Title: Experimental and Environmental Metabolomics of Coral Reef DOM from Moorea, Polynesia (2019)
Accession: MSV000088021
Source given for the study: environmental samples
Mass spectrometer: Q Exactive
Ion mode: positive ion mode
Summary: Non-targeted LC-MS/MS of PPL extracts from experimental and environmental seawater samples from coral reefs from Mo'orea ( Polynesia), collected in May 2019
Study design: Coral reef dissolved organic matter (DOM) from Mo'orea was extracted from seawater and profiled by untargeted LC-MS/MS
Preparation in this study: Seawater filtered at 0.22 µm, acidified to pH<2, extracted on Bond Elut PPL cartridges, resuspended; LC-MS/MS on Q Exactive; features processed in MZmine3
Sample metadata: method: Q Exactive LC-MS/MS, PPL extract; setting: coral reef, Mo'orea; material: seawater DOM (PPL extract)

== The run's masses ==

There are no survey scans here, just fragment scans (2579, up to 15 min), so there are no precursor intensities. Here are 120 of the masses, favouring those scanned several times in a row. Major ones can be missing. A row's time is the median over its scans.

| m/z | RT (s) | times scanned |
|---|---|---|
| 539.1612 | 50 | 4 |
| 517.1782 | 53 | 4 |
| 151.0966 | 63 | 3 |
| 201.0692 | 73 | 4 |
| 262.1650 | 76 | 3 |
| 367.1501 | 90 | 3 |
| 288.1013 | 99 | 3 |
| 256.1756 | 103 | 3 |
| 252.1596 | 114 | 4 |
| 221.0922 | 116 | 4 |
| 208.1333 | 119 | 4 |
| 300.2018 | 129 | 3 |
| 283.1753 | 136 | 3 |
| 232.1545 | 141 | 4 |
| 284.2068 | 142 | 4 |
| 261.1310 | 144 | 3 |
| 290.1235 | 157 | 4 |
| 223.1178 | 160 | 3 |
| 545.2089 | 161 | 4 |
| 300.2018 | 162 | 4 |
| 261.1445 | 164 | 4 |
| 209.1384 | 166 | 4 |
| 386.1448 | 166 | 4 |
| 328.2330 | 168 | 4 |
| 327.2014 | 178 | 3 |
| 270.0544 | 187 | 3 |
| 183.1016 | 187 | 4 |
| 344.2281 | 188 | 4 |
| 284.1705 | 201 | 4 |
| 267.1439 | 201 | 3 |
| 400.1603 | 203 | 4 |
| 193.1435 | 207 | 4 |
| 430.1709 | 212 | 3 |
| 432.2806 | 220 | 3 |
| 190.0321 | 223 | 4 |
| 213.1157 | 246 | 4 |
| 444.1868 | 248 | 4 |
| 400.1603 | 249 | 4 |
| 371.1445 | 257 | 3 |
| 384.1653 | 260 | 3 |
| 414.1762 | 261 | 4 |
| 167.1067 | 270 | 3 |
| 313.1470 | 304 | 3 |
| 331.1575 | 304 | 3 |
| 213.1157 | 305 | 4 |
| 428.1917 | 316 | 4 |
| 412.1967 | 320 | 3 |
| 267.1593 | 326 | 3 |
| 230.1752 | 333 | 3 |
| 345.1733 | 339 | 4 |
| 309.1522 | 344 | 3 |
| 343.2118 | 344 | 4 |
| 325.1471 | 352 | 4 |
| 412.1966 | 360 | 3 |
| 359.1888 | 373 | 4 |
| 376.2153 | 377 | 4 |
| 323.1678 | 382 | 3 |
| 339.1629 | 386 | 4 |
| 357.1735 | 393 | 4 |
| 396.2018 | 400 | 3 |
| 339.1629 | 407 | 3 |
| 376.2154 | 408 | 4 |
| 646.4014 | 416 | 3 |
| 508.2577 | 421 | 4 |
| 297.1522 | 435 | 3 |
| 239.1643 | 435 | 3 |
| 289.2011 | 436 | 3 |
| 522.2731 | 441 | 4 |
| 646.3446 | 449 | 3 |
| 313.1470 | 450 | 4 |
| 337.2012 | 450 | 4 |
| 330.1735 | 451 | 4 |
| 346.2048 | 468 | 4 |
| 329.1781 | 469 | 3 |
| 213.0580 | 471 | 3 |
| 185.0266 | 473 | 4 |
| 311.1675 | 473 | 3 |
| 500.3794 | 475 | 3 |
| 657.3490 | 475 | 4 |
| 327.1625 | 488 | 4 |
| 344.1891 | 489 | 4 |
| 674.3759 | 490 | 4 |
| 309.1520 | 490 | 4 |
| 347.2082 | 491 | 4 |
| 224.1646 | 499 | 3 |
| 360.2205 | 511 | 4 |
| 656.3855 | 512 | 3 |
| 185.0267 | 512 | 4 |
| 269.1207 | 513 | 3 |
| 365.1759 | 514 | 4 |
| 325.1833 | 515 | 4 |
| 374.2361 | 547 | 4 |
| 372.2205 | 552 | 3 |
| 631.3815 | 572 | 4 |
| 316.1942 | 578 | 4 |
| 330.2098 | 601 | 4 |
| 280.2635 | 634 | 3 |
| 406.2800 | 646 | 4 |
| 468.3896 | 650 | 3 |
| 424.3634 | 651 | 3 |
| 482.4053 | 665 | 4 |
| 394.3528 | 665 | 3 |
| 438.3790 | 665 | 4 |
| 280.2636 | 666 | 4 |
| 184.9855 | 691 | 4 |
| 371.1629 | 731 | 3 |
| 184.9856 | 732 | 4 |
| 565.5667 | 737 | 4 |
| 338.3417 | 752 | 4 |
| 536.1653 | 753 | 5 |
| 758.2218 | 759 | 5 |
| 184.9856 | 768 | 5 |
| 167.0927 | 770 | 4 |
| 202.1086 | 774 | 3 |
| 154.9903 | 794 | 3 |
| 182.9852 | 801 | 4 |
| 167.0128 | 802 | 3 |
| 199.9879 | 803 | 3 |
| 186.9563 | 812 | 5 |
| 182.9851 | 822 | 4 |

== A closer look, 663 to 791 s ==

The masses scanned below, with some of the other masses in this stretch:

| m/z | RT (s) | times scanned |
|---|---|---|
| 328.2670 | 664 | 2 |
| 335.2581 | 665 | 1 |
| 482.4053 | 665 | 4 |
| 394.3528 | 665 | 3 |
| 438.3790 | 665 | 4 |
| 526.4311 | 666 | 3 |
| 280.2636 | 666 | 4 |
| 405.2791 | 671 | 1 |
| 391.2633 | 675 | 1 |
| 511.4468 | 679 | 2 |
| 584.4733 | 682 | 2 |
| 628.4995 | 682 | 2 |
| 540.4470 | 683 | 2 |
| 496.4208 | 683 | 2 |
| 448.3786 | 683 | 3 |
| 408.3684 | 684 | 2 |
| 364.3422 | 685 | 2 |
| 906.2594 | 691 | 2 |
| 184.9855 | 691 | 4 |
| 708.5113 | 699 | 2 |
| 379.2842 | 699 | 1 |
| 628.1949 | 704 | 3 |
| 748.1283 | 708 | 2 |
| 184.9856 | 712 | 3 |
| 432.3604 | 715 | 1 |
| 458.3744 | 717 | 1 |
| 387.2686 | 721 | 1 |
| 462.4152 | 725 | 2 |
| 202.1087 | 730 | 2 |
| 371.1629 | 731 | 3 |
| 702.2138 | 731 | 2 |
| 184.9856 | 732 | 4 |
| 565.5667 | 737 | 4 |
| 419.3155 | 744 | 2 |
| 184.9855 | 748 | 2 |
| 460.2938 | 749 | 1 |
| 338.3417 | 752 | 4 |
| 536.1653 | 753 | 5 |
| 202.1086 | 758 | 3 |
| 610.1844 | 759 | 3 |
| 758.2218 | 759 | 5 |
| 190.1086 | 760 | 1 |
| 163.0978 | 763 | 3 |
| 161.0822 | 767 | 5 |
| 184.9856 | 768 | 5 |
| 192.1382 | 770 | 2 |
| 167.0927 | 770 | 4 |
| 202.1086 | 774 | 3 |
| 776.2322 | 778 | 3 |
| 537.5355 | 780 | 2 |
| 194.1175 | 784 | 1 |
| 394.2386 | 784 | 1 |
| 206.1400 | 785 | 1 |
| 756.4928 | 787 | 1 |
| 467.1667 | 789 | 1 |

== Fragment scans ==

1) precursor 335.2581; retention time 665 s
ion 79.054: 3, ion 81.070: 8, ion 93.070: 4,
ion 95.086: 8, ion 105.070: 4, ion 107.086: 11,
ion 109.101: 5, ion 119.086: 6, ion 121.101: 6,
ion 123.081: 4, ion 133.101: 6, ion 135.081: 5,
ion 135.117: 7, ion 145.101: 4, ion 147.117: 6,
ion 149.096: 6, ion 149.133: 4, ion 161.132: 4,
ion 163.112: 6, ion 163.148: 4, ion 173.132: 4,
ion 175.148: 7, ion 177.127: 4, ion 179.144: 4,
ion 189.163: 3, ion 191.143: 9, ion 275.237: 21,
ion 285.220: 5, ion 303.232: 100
Likely formula C21H34O3 ([M+H]+, ion C21H35O3+). Estimated probability 0.89.
Peaks:
  303.232 C20H31O2+
  275.237 C19H31O+
  191.143 C13H19O+
  179.144 C12H19O+
  175.148 C13H19+
  163.112 C11H15O+
  149.096 C10H13O+
  147.117 C11H15+
  135.117 C10H15+
  135.081 C9H11O+
  133.101 C10H13+
  121.101 C9H13+
  119.086 C9H11+
  109.101 C8H13+
  107.086 C8H11+
  95.086 C7H11+
  93.070 C7H9+
  81.070 C6H9+

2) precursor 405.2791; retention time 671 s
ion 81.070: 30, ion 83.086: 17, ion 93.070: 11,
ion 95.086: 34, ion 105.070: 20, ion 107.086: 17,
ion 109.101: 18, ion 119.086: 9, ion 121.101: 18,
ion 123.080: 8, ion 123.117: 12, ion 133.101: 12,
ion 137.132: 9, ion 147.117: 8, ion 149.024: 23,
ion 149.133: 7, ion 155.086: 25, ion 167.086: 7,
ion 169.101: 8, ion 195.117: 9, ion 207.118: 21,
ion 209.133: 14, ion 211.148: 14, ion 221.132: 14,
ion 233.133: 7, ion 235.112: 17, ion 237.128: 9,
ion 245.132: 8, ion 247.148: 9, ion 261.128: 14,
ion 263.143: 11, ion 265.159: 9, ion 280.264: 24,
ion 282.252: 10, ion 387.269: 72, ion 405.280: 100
Composition C28H37O2+; not identified further. Estimated probability 0.97.
Peaks:
  405.280 precursor
  387.269 C28H35O+
  265.159 C19H21O+
  263.143 C19H19O+
  261.128 C19H17O+
  247.148 C19H19+
  245.132 C19H17+
  237.128 C17H17O+
  235.112 C17H15O+
  233.133 C18H17+
  221.132 C17H17+
  211.148 C16H19+
  209.133 C16H17+
  207.118 C16H15+
  195.117 C15H15+
  169.101 C13H13+
  167.086 C13H11+
  155.086 C12H11+
  149.133 C11H17+
  147.117 C11H15+
  137.132 C10H17+
  133.101 C10H13+
  123.117 C9H15+
  123.080 C8H11O+
  121.101 C9H13+
  119.086 C9H11+
  109.101 C8H13+
  107.086 C8H11+
  105.070 C8H9+
  95.086 C7H11+
  93.070 C7H9+
  83.086 C6H11+
  81.070 C6H9+

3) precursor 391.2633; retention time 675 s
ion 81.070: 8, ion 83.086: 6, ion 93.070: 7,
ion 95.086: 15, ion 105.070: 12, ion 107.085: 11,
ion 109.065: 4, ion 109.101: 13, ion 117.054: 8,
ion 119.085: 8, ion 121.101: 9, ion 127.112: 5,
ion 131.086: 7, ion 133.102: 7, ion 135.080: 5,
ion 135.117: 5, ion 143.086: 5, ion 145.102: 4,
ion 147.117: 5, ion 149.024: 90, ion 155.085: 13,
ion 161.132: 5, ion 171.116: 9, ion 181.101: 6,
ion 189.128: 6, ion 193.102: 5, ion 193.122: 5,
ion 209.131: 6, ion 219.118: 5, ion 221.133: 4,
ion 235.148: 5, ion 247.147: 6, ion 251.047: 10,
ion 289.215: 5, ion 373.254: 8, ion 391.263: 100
By mass alone: 161.132 C12H17+, 155.085 C12H11+, 147.117 C11H15+, 143.086 C11H11+, 135.117 C10H15+, 133.102 C10H13+, 131.086 C10H11+, 127.112 C8H15O+, 121.101 C9H13+, 119.085 C9H11+, 117.054 C5H9O3+, 109.101 C8H13+, 107.085 C8H11+, 105.070 C8H9+, 95.086 C7H11+, 93.070 C7H9+, 83.086 C6H11+, 81.070 C6H9+.

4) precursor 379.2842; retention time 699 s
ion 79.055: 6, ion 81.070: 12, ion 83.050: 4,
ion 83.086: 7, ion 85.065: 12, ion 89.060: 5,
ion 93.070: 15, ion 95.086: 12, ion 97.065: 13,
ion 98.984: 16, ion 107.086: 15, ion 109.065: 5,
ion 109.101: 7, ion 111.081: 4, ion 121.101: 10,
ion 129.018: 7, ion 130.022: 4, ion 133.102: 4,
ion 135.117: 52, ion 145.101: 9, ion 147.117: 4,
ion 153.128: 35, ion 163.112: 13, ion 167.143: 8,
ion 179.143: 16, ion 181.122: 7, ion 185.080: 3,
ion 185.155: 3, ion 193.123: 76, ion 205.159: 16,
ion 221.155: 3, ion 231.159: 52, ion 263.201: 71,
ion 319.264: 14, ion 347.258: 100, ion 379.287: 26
Composition C23H39O4+; not identified further. Estimated probability 0.96.
Peaks:
  379.287 precursor
  347.258 C22H35O3+
  319.264 C21H35O2+
  263.201 C17H27O2+
  231.159 C12H23O4+
  205.159 C14H21O+
  193.123 C12H17O2+
  181.122 C11H17O2+
  179.143 C12H19O+
  167.143 C11H19O+
  163.112 C11H15O+
  153.128 C10H17O+
  145.101 C11H13+
  135.117 C10H15+
  133.102 C10H13+
  129.018 C5H5O4+
  121.101 C9H13+
  111.081 C7H11O+
  109.101 C8H13+
  109.065 C7H9O+
  107.086 C8H11+
  97.065 C6H9O+
  95.086 C7H11+
  93.070 C7H9+
  85.065 C5H9O+
  83.086 C6H11+
  81.070 C6H9+
  79.055 C6H7+

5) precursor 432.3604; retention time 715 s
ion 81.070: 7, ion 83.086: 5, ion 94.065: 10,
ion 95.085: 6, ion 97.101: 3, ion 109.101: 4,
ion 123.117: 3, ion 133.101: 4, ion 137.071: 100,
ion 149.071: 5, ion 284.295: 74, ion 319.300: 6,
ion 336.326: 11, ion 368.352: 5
By mass alone: 137.071 C7H9N2O+, 95.085 C7H11+, 94.065 C6H8N+, 83.086 C6H11+, 81.070 C6H9+.

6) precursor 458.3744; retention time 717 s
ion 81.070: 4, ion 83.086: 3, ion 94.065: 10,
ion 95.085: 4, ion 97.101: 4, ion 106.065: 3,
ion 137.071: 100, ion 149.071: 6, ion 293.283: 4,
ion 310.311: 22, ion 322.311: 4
Ranked ion formulas (unconfirmed): C28H48N3O2+ 0.63. If right, neutral C28H47N3O2, [M+H]+. Assuming C28H48N3O2+: assigned product ions: 322.311 C21H40NO+, 310.311 C20H40NO+, 149.071 C8H9N2O+, 137.071 C7H9N2O+, 94.065 C6H8N+, 81.070 C6H9+.

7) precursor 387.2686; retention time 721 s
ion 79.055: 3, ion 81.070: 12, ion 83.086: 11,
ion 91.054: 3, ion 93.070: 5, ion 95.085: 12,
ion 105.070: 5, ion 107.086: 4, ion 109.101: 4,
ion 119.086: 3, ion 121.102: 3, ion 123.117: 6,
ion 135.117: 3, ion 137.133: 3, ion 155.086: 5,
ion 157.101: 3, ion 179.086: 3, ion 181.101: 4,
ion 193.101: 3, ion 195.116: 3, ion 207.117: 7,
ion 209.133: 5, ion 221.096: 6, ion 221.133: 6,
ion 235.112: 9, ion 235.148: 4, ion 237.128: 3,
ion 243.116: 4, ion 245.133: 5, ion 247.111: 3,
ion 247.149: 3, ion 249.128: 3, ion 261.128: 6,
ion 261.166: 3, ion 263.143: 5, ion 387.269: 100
Ranked ion formulas (unconfirmed): C28H35O+ 0.89. Assuming C28H35O+: peaks explained: 263.143 C19H19O+, 261.128 C19H17O+, 249.128 C18H17O+, 247.149 C19H19+, 247.111 C18H15O+, 245.133 C19H17+, 243.116 C19H15+, 237.128 C17H17O+, 235.148 C18H19+, 235.112 C17H15O+, 221.133 C17H17+, 221.096 C16H13O+, 209.133 C16H17+, 207.117 C16H15+, 195.116 C15H15+, 193.101 C15H13+, 181.101 C14H13+, 179.086 C14H11+, 157.101 C12H13+, 155.086 C12H11+, 137.133 C10H17+, 135.117 C10H15+, 123.117 C9H15+, 121.102 C9H13+, 119.086 C9H11+, 109.101 C8H13+, 107.086 C8H11+, 105.070 C8H9+, 95.085 C7H11+, 93.070 C7H9+, 91.054 C7H7+, 83.086 C6H11+, 81.070 C6H9+, 79.055 C6H7+.

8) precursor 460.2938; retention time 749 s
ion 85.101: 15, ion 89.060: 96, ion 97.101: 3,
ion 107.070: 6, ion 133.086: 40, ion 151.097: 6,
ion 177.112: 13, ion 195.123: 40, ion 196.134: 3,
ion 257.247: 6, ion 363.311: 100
Likely CCCCCCCCCCCCOCCOCCOCCOCCOS(=O)(=O)O or a close isomer (C20H42O8S, [M+NH4]+). Estimated probability 0.75. Class: Organic sulfuric acids and derivatives.
Peaks:
  363.311 C20H43O5+
  257.247 C16H33O2+
  195.123 C8H19O5+
  177.112 C8H17O4+
  151.097 C6H15O4+
  133.086 C6H13O3+
  107.070 C4H11O3+
  89.060 C4H9O2+
  85.101 C6H13+

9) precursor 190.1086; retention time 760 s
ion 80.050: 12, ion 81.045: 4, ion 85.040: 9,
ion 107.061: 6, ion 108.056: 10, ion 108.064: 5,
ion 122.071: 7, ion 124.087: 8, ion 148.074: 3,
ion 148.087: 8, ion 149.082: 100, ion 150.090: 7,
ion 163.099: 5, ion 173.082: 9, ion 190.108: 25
Composition C9H12N5+; not identified further. Estimated probability 0.99.
Peaks:
  190.108 precursor
  173.082 C9H9N4+
  163.099 C8H11N4+
  149.082 C7H9N4+
  148.087 C8H10N3+
  124.087 C6H10N3+
  122.071 C6H8N3+
  108.056 C5H6N3+
  107.061 C6H7N2+
  80.050 C5H6N+

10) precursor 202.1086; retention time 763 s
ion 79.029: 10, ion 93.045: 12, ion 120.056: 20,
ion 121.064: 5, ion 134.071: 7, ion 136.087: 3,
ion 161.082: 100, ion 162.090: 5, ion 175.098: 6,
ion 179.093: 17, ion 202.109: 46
Composition C10H12N5+; not identified further. Estimated probability 0.99.
Peaks:
  202.109 precursor
  175.098 C9H11N4+
  161.082 C8H9N4+
  134.071 C7H8N3+
  120.056 C6H6N3+
  93.045 C5H5N2+
  79.029 C4H3N2+

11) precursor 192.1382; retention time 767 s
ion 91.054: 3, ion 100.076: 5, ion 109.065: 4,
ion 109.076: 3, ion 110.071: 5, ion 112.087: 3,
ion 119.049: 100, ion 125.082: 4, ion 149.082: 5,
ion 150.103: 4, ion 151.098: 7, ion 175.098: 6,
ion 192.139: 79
Composition C12H18NO+; not identified further. Estimated probability 1.00. Class: Benzene and substituted derivatives.
Peaks:
  192.139 precursor
  119.049 C8H7O+
  100.076 C5H10NO+

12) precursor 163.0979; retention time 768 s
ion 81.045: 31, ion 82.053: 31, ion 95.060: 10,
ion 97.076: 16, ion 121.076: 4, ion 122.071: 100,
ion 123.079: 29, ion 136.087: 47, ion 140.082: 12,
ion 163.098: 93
Composition C8H11N4+; not identified further. Estimated probability 1.00.
Peaks:
  163.098 precursor
  136.087 C7H10N3+
  123.079 C6H9N3+•
  122.071 C6H8N3+
  121.076 C7H9N2+
  97.076 C5H9N2+
  95.060 C5H7N2+
  81.045 C4H5N2+

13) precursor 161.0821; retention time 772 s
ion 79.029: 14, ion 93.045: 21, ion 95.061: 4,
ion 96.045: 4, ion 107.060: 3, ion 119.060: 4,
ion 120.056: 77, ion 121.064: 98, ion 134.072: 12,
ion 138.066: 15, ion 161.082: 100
Composition C8H9N4+; not identified further. Estimated probability 1.00.
Peaks:
  161.082 precursor
  134.072 C7H8N3+
  121.064 C6H7N3+•
  120.056 C6H6N3+
  119.060 C7H7N2+
  95.061 C5H7N2+
  93.045 C5H5N2+
  79.029 C4H3N2+

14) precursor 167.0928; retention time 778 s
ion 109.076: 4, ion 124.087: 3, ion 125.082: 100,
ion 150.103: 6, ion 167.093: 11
Likely formula C7H10N4O ([M+H]+, ion C7H11N4O+). Estimated probability 0.95. Class: Organonitrogen compounds.
Peaks:
  167.093 precursor
  125.082 C5H9N4+
Possible structures for C7H10N4O [M+H]+ (probability):
  CC(=O)Nc1nc(C)nc(C)n1 (in silico): 6%
  CC(=O)Nc1nnc(C)c(C)n1 (in silico): 5%
  N-[6-(methylamino)pyrimidin-4-yl]acetamide, CNc1cc(NC(C)=O)ncn1: 4%
  not listed: 85%

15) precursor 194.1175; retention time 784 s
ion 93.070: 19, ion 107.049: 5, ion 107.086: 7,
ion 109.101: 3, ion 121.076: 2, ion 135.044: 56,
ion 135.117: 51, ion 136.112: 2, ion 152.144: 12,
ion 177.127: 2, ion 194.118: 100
Composition C11H16NO2+; not identified further. Estimated probability 0.98.
Peaks:
  194.118 precursor
  135.117 C10H15+
  135.044 C8H7O2+
  109.101 C8H13+
  107.086 C8H11+
  107.049 C7H7O+
  93.070 C7H9+

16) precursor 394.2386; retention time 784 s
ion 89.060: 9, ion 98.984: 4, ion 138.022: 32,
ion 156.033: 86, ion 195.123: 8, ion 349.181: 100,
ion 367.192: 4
Losses from the precursor: C2H7N to 349.181. By mass alone: 89.060 C4H9O2+.

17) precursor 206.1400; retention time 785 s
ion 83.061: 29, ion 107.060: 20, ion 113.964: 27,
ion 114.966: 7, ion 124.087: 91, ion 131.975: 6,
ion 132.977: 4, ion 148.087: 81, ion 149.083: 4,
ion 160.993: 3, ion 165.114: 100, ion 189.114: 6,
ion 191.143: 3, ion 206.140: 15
Composition C10H16N5+; not identified further. Estimated probability 1.00.
Peaks:
  206.140 precursor
  189.114 C10H13N4+
  165.114 C8H13N4+
  149.083 C7H9N4+
  148.087 C8H10N3+
  124.087 C6H10N3+
  107.060 C6H7N2+
  83.061 C4H7N2+

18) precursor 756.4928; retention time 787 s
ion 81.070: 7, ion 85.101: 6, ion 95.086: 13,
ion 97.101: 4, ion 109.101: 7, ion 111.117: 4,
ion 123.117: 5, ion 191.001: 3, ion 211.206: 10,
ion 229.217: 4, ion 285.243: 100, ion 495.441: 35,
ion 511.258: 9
Level 3: SQDG 14:0_14:0 | C37H70O12S | [M+NH4]+. Branching and the place of the chain on the backbone are not determined.
Peaks:
  511.258 C23H43O10S+
  495.441 C31H59O4+
  285.243 C17H33O3+
  229.217 C14H29O2+
  211.206 C14H27O+
  123.117 C9H15+
  109.101 C8H13+
  95.086 C7H11+
  85.101 C6H13+
  81.070 C6H9+

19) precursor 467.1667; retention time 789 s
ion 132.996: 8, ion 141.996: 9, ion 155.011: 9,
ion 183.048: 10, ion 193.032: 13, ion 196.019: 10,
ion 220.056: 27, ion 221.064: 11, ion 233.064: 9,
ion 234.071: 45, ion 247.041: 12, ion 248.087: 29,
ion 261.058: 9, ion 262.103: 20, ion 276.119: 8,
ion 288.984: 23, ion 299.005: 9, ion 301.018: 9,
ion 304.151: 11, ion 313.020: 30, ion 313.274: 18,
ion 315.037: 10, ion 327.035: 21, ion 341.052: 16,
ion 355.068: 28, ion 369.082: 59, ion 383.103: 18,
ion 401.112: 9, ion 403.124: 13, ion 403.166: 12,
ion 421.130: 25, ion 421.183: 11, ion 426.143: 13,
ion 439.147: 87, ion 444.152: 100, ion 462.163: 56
Reads as metal adduct ion. Estimated probability 0.59.

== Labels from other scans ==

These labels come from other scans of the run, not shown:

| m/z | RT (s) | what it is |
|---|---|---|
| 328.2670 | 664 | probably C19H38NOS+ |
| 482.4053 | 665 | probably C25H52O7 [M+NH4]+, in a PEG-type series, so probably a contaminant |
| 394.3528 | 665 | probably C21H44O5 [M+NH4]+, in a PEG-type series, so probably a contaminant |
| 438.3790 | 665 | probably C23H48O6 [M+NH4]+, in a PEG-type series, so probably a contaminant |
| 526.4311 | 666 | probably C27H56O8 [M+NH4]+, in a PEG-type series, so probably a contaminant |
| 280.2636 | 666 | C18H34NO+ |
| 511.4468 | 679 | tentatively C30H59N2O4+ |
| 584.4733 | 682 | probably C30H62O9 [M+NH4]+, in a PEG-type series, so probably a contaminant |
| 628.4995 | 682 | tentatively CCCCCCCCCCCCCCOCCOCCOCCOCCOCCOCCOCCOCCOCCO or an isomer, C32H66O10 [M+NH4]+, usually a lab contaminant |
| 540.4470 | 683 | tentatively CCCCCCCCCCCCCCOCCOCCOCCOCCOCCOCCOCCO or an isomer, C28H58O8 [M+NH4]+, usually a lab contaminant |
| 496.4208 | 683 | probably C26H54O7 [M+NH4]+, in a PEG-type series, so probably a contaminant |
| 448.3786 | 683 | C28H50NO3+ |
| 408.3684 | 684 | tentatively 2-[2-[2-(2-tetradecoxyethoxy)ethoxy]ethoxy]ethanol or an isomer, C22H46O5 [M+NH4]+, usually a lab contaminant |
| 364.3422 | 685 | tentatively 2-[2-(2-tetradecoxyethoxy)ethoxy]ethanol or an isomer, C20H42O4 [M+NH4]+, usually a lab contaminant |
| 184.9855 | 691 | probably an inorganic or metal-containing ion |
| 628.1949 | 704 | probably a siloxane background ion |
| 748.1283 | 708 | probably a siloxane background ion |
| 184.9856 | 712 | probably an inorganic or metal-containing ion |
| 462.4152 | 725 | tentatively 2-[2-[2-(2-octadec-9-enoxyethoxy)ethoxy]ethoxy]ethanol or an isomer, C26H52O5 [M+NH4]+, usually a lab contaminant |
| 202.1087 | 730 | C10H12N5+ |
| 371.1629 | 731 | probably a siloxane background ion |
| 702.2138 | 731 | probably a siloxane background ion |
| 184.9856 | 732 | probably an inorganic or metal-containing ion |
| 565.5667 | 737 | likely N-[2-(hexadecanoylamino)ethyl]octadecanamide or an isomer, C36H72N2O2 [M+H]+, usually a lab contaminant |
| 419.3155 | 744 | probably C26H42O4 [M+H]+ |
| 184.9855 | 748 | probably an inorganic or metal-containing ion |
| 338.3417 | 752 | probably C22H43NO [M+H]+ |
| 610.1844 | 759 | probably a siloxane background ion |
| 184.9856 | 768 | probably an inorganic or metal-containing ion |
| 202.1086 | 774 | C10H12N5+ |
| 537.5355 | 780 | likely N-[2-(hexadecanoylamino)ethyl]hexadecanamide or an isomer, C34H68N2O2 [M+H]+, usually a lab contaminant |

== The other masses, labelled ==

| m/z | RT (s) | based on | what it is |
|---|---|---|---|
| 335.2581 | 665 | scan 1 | probably C21H34O3 [M+H]+ |
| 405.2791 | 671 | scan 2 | C28H37O2+ |
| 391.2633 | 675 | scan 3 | unassigned |
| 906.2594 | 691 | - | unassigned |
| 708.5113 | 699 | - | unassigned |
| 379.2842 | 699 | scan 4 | C23H39O4+ |
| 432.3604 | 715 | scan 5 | unassigned |
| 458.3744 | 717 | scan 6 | unassigned |
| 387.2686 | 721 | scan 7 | unassigned |
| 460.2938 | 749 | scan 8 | likely CCCCCCCCCCCCOCCOCCOCCOCCOS(=O)(=O)O or an isomer, C20H42O8S [M+NH4]+, usually a lab contaminant |
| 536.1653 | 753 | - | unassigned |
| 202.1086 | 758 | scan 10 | C10H12N5+ |
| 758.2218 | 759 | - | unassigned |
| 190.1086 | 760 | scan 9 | C9H12N5+ |
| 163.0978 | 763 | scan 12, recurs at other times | C8H11N4+ (perhaps background, or a peak's tail) |
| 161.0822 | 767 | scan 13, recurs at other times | C8H9N4+ (perhaps background, or a peak's tail) |
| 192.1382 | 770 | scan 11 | C12H18NO+ |
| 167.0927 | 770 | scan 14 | probably C7H10N4O [M+H]+ |
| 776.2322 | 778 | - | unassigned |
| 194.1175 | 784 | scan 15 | C11H16NO2+ |
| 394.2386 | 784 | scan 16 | unassigned |
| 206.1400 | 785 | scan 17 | C10H16N5+ |
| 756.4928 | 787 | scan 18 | SQDG 14:0_14:0, C37H70O12S [M+NH4]+ |
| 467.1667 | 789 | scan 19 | probably a metal adduct ion |